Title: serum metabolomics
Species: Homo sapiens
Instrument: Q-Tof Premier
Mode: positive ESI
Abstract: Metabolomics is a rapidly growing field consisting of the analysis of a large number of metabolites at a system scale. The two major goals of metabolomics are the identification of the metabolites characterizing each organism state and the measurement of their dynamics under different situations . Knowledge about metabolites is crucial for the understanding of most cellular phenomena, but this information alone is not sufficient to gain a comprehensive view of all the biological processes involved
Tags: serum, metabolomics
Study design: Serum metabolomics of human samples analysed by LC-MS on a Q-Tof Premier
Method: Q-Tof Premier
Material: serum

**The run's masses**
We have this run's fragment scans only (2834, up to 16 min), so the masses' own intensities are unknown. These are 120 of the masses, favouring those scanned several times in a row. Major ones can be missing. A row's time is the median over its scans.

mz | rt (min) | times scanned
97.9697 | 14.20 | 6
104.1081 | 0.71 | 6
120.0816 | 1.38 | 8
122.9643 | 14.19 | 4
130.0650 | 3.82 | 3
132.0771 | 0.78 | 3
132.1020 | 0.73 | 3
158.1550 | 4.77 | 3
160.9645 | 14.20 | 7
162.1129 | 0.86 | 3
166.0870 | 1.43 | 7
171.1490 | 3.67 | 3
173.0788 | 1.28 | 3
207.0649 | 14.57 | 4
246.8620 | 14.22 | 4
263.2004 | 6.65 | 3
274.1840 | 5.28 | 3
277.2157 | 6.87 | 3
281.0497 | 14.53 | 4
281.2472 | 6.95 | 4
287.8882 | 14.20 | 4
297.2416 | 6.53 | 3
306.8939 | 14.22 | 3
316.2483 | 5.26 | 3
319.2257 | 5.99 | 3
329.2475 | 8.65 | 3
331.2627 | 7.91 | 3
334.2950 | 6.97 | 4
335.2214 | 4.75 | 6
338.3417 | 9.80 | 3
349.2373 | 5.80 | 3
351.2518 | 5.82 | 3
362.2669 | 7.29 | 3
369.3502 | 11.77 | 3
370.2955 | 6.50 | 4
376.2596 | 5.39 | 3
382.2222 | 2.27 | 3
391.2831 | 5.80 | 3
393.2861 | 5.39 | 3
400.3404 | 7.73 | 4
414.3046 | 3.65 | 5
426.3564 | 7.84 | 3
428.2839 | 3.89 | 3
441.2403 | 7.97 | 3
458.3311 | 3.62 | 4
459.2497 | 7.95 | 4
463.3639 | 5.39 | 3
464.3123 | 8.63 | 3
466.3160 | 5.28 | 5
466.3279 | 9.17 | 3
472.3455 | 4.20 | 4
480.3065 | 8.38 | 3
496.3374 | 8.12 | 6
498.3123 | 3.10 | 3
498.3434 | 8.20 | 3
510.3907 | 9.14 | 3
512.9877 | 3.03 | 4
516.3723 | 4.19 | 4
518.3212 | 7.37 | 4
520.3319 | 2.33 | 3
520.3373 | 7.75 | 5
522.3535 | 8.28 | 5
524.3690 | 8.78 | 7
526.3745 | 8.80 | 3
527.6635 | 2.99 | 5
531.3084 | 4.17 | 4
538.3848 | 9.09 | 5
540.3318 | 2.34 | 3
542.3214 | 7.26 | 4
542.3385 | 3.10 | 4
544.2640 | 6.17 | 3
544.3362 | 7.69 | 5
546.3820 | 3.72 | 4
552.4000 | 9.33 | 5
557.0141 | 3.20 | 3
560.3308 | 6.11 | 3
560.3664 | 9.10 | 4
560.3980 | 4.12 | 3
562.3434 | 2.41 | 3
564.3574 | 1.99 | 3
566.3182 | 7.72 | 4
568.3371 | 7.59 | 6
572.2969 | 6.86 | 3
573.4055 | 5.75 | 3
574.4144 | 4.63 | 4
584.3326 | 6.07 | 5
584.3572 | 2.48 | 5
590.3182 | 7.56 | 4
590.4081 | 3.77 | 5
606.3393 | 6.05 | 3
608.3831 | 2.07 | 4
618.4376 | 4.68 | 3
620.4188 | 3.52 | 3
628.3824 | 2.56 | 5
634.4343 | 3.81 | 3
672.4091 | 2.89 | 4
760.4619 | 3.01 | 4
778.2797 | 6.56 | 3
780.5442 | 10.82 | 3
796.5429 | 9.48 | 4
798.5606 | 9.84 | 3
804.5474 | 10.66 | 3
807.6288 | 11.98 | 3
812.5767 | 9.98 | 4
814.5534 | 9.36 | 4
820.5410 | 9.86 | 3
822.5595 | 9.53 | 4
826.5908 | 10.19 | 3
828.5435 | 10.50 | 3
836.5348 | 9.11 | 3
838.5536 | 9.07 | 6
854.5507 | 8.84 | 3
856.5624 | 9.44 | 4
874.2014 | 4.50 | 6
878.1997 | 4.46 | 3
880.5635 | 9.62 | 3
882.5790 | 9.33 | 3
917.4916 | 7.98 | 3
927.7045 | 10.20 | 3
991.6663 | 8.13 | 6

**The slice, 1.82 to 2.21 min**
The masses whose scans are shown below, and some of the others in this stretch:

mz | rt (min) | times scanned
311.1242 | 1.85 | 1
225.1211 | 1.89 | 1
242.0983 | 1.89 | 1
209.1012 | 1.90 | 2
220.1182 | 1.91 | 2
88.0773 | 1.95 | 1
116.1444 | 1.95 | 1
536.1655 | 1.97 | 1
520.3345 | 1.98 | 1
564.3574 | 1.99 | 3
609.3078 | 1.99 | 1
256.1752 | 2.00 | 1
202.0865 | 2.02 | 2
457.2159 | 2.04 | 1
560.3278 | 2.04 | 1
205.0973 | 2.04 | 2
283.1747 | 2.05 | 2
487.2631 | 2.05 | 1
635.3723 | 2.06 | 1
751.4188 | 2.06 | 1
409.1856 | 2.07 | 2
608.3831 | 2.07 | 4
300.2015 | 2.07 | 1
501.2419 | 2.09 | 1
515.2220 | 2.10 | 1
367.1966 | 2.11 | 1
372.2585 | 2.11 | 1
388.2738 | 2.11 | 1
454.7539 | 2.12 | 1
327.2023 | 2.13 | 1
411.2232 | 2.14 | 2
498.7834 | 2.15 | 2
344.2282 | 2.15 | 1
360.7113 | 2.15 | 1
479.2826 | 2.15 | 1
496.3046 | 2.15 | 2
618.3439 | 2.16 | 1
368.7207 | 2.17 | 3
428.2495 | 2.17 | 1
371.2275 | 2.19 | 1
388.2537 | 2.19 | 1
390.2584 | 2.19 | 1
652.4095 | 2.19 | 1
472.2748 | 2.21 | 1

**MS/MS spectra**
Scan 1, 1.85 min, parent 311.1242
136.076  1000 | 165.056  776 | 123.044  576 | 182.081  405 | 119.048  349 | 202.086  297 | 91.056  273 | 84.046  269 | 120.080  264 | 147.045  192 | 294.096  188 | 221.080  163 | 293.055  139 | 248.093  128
Tentative: Glutamyltyrosine (C14H18N2O6, [M+H]+), NC(CCC(=O)NC(Cc1ccc(O)cc1)C(=O)O)C(=O)O, or a close isomer. (Organic acids and derivatives > Carboxylic acids and derivatives).
Annotated peaks: 84.046 C4H6NO+ | 91.056 C7H7+ | 123.044 C7H7O2+ | 136.076 C8H10NO+ | 147.045 C9H7O2+ | 165.056 C9H9O3+ | 182.081 C9H12NO3+ | 202.086 C12H12NO2+ | 248.093 C13H14NO4+ | 294.096 C14H16NO6+

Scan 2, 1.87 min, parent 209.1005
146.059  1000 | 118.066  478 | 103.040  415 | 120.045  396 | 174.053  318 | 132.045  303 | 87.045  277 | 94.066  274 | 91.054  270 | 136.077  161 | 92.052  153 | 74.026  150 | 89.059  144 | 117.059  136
Ion formula probably C8H17O6+. The call may need more than this one scan.

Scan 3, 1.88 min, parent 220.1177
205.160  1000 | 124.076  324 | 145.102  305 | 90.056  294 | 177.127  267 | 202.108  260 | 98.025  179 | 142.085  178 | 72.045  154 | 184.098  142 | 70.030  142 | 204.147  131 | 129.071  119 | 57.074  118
The ion is C9H18NO5+.

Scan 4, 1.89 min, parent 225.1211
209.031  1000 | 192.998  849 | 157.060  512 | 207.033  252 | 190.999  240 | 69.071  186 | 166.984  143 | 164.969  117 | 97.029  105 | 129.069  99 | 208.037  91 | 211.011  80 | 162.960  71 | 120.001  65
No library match. Formula: undetermined. Losses from the precursor: C5H8 to 157.060. Fragments with one fitting formula: 69.071 C5H9+.

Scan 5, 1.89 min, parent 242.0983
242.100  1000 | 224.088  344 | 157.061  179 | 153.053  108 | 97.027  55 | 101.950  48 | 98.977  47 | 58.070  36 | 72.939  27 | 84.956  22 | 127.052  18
The ion is C9H17NNaO5+. Another ion of the same compound would help confirm this.

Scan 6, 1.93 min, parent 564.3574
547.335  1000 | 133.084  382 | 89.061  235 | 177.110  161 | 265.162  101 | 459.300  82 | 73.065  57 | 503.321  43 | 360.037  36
dodecaethylene glycol, OCCOCCOCCOCCOCCOCCOCCOCCOCCOCCOCCOCCO; C24H50O13, [M+NH4]+. No standard was run. Class: Organooxygen compounds. A better scan would help confirm this.
Chance of each structure for C24H50O13 [M+NH4]+: dodecaethylene glycol, OCCOCCOCCOCCOCCOCCOCCOCCOCCOCCOCCOCCO, p=0.91 | other, p=0.09
Annotated peaks: 73.065 C4H9O+ | 89.061 C4H9O2+ | 547.335 C24H51O13+

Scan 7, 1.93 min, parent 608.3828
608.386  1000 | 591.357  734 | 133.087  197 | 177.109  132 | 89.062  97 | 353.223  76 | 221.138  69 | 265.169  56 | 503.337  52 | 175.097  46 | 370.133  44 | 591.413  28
[M+NH4]+ of C26H54O14; best candidate, uncertain: HO-PEG13-OH, OCCOCCOCCOCCOCCOCCOCCOCCOCCOCCOCCOCCOCCO. Class: Organooxygen compounds.
Chance of each structure for C26H54O14 [M+NH4]+: HO-PEG13-OH, OCCOCCOCCOCCOCCOCCOCCOCCOCCOCCOCCOCCOCCO, p=0.68 | other, p=0.32
Annotated peaks: 133.087 C6H13O3+ | 175.097 C8H15O4+ | 221.138 C10H21O5+ | 591.357 C26H55O14+ | 608.386 C26H58NO14+ precursor

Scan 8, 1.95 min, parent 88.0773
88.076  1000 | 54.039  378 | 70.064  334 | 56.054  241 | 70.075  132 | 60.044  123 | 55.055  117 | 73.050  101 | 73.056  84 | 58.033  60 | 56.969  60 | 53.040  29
C4H10NO+; most likely C4H9NO as [M+H]+. No structure assigned.

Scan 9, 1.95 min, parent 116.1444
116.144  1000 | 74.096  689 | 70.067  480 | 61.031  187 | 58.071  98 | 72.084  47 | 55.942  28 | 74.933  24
C7H18N+; most likely C7H17N as [M+H]+. No structure assigned.

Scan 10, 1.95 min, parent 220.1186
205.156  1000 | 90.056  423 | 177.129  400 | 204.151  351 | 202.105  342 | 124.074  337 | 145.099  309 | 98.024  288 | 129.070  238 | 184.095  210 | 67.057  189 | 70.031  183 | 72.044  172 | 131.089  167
Ion formula probably C9H18NO5+. Some main peaks are unassigned, so the spectrum may be mixed.

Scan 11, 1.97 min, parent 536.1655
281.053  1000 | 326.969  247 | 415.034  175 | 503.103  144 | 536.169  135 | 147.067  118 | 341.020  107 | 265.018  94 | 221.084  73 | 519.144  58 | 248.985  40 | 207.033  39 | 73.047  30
Likely siloxane background ion.

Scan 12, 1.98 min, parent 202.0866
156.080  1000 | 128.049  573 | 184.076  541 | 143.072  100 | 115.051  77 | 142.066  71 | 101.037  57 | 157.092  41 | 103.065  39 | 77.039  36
Level 3: related to the [M+H]+ ion of 2-hydroxy-1-phenyl-5,6,7,8-tetrahydropyrrolizin-3-one, O=C1C(=O)N2CCCC2C1c1ccccc1, with -CH2 (-14.0157 Da). Likely C12H11NO2, observed as [M+H]+. Treat the relationship as a lead only.
Annotated peaks: 77.039 C6H5+ | 128.049 C9H6N+ | 142.066 C10H8N+ | 156.080 C11H10N+ | 184.076 C12H10NO+

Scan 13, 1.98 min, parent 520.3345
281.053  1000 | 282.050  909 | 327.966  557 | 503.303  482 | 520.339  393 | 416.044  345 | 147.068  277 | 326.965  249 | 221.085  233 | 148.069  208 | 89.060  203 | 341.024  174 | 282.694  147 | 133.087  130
Ion formula probably C22H50NO12+. The call may need more than this one scan.

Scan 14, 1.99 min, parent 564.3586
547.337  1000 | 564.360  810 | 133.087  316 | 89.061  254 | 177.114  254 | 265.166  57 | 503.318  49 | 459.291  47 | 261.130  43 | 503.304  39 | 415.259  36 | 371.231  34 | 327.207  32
[M+NH4]+ of C24H50O13. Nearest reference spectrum dodecaethylene glycol, OCCOCCOCCOCCOCCOCCOCCOCCOCCOCCOCCOCCO; the fit is partial, so an isomer is as likely. (Organic oxygen compounds / Organooxygen compounds).
Annotated peaks: 89.061 C4H9O2+ | 133.087 C6H13O3+ | 177.114 C8H17O4+ | 265.166 C12H25O6+ | 547.337 C24H51O13+ | 564.360 C24H54NO13+ precursor

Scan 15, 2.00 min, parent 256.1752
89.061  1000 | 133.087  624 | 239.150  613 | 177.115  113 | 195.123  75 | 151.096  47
pentaethylene glycol, OCCOCCOCCOCCOCCO; C10H22O6, [M+NH4]+. No standard was run. Class: Organooxygen compounds.
Chance of each structure for C10H22O6 [M+NH4]+: pentaethylene glycol, OCCOCCOCCOCCOCCO, p=0.91 | other, p=0.09
Annotated peaks: 89.061 C4H9O2+ | 133.087 C6H13O3+ | 195.123 C8H19O5+ | 239.150 C10H23O6+

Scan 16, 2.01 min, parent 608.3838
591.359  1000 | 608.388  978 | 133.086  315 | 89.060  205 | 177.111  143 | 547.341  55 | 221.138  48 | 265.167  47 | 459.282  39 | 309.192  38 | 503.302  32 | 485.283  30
Likely HO-PEG13-OH, OCCOCCOCCOCCOCCOCCOCCOCCOCCOCCOCCOCCOCCO (C26H54O14, [M+NH4]+). Class: Organooxygen compounds.
Chance of each structure for C26H54O14 [M+NH4]+: HO-PEG13-OH, OCCOCCOCCOCCOCCOCCOCCOCCOCCOCCOCCOCCOCCO, p=0.83 | other, p=0.17
Annotated peaks: 89.060 C4H9O2+ | 133.086 C6H13O3+ | 221.138 C10H21O5+ | 265.167 C12H25O6+ | 591.359 C26H55O14+ | 608.388 C26H58NO14+ precursor

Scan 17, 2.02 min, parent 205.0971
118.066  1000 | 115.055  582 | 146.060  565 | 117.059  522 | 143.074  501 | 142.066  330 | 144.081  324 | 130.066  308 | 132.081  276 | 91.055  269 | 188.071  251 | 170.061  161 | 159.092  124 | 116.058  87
The ion is C11H13N2O2+. Class: Indoles and derivatives.
Annotated peaks: 91.055 C7H7+ | 115.055 C9H7+ | 118.066 C8H8N+ | 130.066 C9H8N+ | 132.081 C9H10N+ | 142.066 C10H8N+ | 144.081 C10H10N+ | 146.060 C9H8NO+ | 159.092 C10H11N2+ | 170.061 C11H8NO+ | 188.071 C11H10NO2+

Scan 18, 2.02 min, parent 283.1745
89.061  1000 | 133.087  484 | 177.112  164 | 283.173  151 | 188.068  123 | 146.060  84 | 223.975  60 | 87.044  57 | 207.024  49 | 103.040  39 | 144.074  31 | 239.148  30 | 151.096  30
[M+H]+ of C12H26O7. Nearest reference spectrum Hexaethylene glycol, OCCOCCOCCOCCOCCOCCO; the fit is partial, so an isomer is as likely. Belongs to Organooxygen compounds.
Annotated peaks: 87.044 C4H7O2+ | 89.061 C4H9O2+ | 133.087 C6H13O3+ | 151.096 C6H15O4+ | 177.112 C8H17O4+

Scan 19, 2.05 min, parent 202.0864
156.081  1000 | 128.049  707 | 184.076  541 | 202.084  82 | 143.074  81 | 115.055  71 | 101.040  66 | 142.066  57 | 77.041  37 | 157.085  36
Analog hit: 2-hydroxy-1-phenyl-5,6,7,8-tetrahydropyrrolizin-3-one | O=C1C(=O)N2CCCC2C1c1ccccc1 | [M+H]+ | delta -14.0157 | -CH2. Likely C12H11NO2, observed as [M+H]+. Likely change: one CH2 fewer (demethylated form or lower homolog). The scaffold is a hypothesis.
Annotated peaks: 101.040 C8H5+ | 115.055 C9H7+ | 128.049 C9H6N+ | 142.066 C10H8N+ | 156.081 C11H10N+ | 184.076 C12H10NO+

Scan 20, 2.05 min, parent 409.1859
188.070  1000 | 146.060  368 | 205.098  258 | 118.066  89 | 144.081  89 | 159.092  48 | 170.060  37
The ion is C22H25N4O4+. Class: Indoles and derivatives.
Annotated peaks: 118.066 C8H8N+ | 144.081 C10H10N+ | 146.060 C9H8NO+ | 159.092 C10H11N2+ | 205.098 C11H13N2O2+

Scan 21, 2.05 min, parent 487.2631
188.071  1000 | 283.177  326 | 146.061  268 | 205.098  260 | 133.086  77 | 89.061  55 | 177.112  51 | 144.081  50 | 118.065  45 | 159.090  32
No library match. Ranked ion formulas (unconfirmed): C23H39N2O9+ 0.12. Fragments with one fitting formula: 144.081 C10H10N+, 89.061 C4H9O2+.

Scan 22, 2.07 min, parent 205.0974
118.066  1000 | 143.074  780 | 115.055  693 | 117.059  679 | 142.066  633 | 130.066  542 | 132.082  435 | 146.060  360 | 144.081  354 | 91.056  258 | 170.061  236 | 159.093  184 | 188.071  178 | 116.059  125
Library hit: Tryptophan; C11H12N2O2; [M+H]+; c1(CC(N)C(=O)O)c[nH]c2ccccc12. Compound class: Organoheterocyclic compounds / Indoles and derivatives.
Annotated peaks: 91.056 C7H7+ | 115.055 C9H7+ | 118.066 C8H8N+ | 130.066 C9H8N+ indolylmethyl (quinolinium) | 132.082 C9H10N+ | 142.066 C10H8N+ | 144.081 C10H10N+ | 146.060 C9H8NO+ | 159.093 C10H11N2+ tryptophan immonium | 170.061 C11H8NO+

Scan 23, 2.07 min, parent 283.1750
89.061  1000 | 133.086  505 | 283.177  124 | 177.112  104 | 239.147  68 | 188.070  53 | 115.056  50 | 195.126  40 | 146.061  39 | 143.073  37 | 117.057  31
C12H26O7, seen as [M+H]+. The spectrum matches Hexaethylene glycol, C(COCCOCCOCCO)OCCOCCO (MSI level 2). Belongs to Organic oxygen compounds > Organooxygen compounds.
Annotated peaks: 89.061 C4H9O2+ | 133.086 C6H13O3+ | 177.112 C8H17O4+ | 283.177 C12H27O7+ precursor

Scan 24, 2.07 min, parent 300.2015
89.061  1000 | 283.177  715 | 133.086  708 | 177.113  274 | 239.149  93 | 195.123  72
Appears at about the same time as scan 23, and together they fit one molecule, C12H26O7, as [M+H]+ there and [M+NH4]+ here. Hexaethylene glycol, OCCOCCOCCOCCOCCOCCO; C12H26O7, [M+NH4]+. No standard was run. Class: Organooxygen compounds.
Chance of each structure for C12H26O7 [M+NH4]+: Hexaethylene glycol, OCCOCCOCCOCCOCCOCCO, p=0.94 | other, p=0.06
Annotated peaks: 89.061 C4H9O2+ | 133.086 C6H13O3+ | 195.123 C8H19O5+ | 239.149 C10H23O6+ | 283.177 C12H27O7+

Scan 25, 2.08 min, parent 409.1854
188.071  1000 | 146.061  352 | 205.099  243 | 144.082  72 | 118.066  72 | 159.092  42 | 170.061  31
Elutes with scan 22, and together they fit one molecule, C11H12N2O2, as [M+H]+ there and [2M+H]+ here. So this ion is probably C22H25N4O4+.
Annotated peaks: 118.066 C8H8N+ | 144.082 C10H10N+ | 146.061 C9H8NO+ | 159.092 C10H11N2+ | 188.071 C11H10NO2+ | 205.099 C11H13N2O2+

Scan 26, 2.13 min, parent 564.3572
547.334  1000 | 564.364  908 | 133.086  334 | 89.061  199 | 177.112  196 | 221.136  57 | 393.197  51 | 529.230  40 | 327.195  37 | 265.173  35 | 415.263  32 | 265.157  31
Likely dodecaethylene glycol, OCCOCCOCCOCCOCCOCCOCCOCCOCCOCCOCCOCCO (C24H50O13, [M+NH4]+). Class: Organooxygen compounds.
Chance of each structure for C24H50O13 [M+NH4]+: dodecaethylene glycol, OCCOCCOCCOCCOCCOCCOCCOCCOCCOCCOCCOCCO, p=0.77 | other, p=0.23
Annotated peaks: 89.061 C4H9O2+ | 133.086 C6H13O3+ | 177.112 C8H17O4+ | 547.334 C24H51O13+ | 564.364 C24H54NO13+ precursor

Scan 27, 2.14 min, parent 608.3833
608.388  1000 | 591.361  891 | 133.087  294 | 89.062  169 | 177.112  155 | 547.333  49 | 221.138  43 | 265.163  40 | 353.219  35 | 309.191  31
Likely HO-PEG13-OH, OCCOCCOCCOCCOCCOCCOCCOCCOCCOCCOCCOCCOCCO (C26H54O14, [M+NH4]+). Class: Organooxygen compounds.
Chance of each structure for C26H54O14 [M+NH4]+: HO-PEG13-OH, OCCOCCOCCOCCOCCOCCOCCOCCOCCOCCOCCOCCOCCO, p=0.84 | other, p=0.16
Annotated peaks: 133.087 C6H13O3+ | 177.112 C8H17O4+ | 221.138 C10H21O5+ | 547.333 C24H51O13+ | 591.361 C26H55O14+ | 608.388 C26H58NO14+ precursor

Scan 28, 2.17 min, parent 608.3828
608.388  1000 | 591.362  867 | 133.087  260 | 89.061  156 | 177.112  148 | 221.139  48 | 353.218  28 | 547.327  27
Likely HO-PEG13-OH, OCCOCCOCCOCCOCCOCCOCCOCCOCCOCCOCCOCCOCCO (C26H54O14, [M+NH4]+). Class: Organooxygen compounds.
Chance of each structure for C26H54O14 [M+NH4]+: HO-PEG13-OH, OCCOCCOCCOCCOCCOCCOCCOCCOCCOCCOCCOCCOCCO, p=0.83 | other, p=0.17
Annotated peaks: 89.061 C4H9O2+ | 133.087 C6H13O3+ | 177.112 C8H17O4+ | 221.139 C10H21O5+ | 591.362 C26H55O14+ | 608.388 C26H58NO14+ precursor

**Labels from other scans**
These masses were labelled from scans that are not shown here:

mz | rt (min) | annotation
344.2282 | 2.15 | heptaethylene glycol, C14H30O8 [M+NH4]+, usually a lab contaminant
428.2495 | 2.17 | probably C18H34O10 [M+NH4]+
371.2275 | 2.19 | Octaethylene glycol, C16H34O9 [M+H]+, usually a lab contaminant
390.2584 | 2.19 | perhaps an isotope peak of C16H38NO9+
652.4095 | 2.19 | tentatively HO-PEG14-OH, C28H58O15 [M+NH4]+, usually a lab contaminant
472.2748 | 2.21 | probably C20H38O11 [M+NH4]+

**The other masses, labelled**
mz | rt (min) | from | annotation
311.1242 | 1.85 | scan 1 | tentatively Glutamyltyrosine or an isomer, C14H18N2O6 [M+H]+
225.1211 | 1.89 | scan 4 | unknown
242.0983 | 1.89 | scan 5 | probably C9H17NNaO5+
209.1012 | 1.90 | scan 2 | tentatively C8H17O6+
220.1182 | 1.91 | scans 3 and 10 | probably C9H18NO5+
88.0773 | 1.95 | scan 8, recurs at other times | probably C4H9NO [M+H]+ (perhaps background, or a peak's tail)
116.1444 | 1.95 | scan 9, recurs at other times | probably C7H17N [M+H]+ (perhaps background, or a peak's tail)
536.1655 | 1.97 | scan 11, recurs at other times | probably a siloxane background ion (perhaps background, or a peak's tail)
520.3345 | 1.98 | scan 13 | tentatively C22H50NO12+, in a PEG-type series, so probably a contaminant
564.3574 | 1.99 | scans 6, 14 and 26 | likely dodecaethylene glycol, C24H50O13 [M+NH4]+, usually a lab contaminant
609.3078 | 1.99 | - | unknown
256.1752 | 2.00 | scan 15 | pentaethylene glycol, C10H22O6 [M+NH4]+, usually a lab contaminant
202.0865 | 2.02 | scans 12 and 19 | probably C12H11NO2 [M+H]+
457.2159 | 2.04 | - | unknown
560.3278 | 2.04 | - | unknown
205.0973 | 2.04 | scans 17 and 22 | putatively Tryptophan, C11H12N2O2 [M+H]+
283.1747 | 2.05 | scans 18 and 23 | putatively Hexaethylene glycol, C12H26O7 [M+H]+, usually a lab contaminant
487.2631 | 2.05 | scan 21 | unknown
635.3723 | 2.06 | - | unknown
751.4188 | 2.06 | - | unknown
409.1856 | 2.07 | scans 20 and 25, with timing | probably [2M+H]+ of the molecule that gives 205.0973 (putatively Tryptophan)
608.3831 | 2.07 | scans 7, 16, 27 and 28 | likely HO-PEG13-OH, C26H54O14 [M+NH4]+, usually a lab contaminant
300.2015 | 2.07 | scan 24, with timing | probably [M+NH4]+ of the molecule that gives 283.1747 (putatively Hexaethylene glycol), usually a lab contaminant
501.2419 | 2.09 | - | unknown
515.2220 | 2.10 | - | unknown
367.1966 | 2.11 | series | probably an ethoxylated polymer, one of a series with steps of C2H4O
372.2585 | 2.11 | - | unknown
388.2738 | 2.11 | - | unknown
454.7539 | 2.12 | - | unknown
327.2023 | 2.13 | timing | probably [M+H]+ of the molecule that gives 344.2282 (heptaethylene glycol), usually a lab contaminant
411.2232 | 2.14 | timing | probably [M+H]+ of the molecule that gives 428.2495 (C18H34O10)
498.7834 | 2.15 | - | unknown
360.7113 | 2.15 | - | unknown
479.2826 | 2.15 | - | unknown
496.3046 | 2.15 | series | probably an ethoxylated polymer, one of a series with steps of C2H4O
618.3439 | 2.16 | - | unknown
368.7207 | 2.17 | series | probably an ethoxylated polymer, one of a series with steps of C2H4O
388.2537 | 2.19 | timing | probably [M+NH4]+ of the molecule that gives 371.2275 (Octaethylene glycol), usually a lab contaminant

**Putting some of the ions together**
- At 2.04 min, 2 masses probably come from one molecule, putatively Tryptophan (C11H12N2O2): 205.0973 [M+H]+ and 409.1856 [2M+H]+.
- At 2.05 min, 2 masses probably come from one molecule, putatively Hexaethylene glycol (C12H26O7), usually a lab contaminant: 283.1747 [M+H]+ and 300.2015 [M+NH4]+.
- At 2.15 min, 2 masses probably come from one molecule, heptaethylene glycol (C14H30O8), usually a lab contaminant: 344.2282 [M+NH4]+ and 327.2023 [M+H]+.
- At 2.17 min, 2 masses probably come from one molecule, C18H34O10: 428.2495 [M+NH4]+ and 411.2232 [M+H]+.
- At 2.19 min, 2 masses probably come from one molecule, Octaethylene glycol (C16H34O9), usually a lab contaminant: 371.2275 [M+H]+ and 388.2537 [M+NH4]+.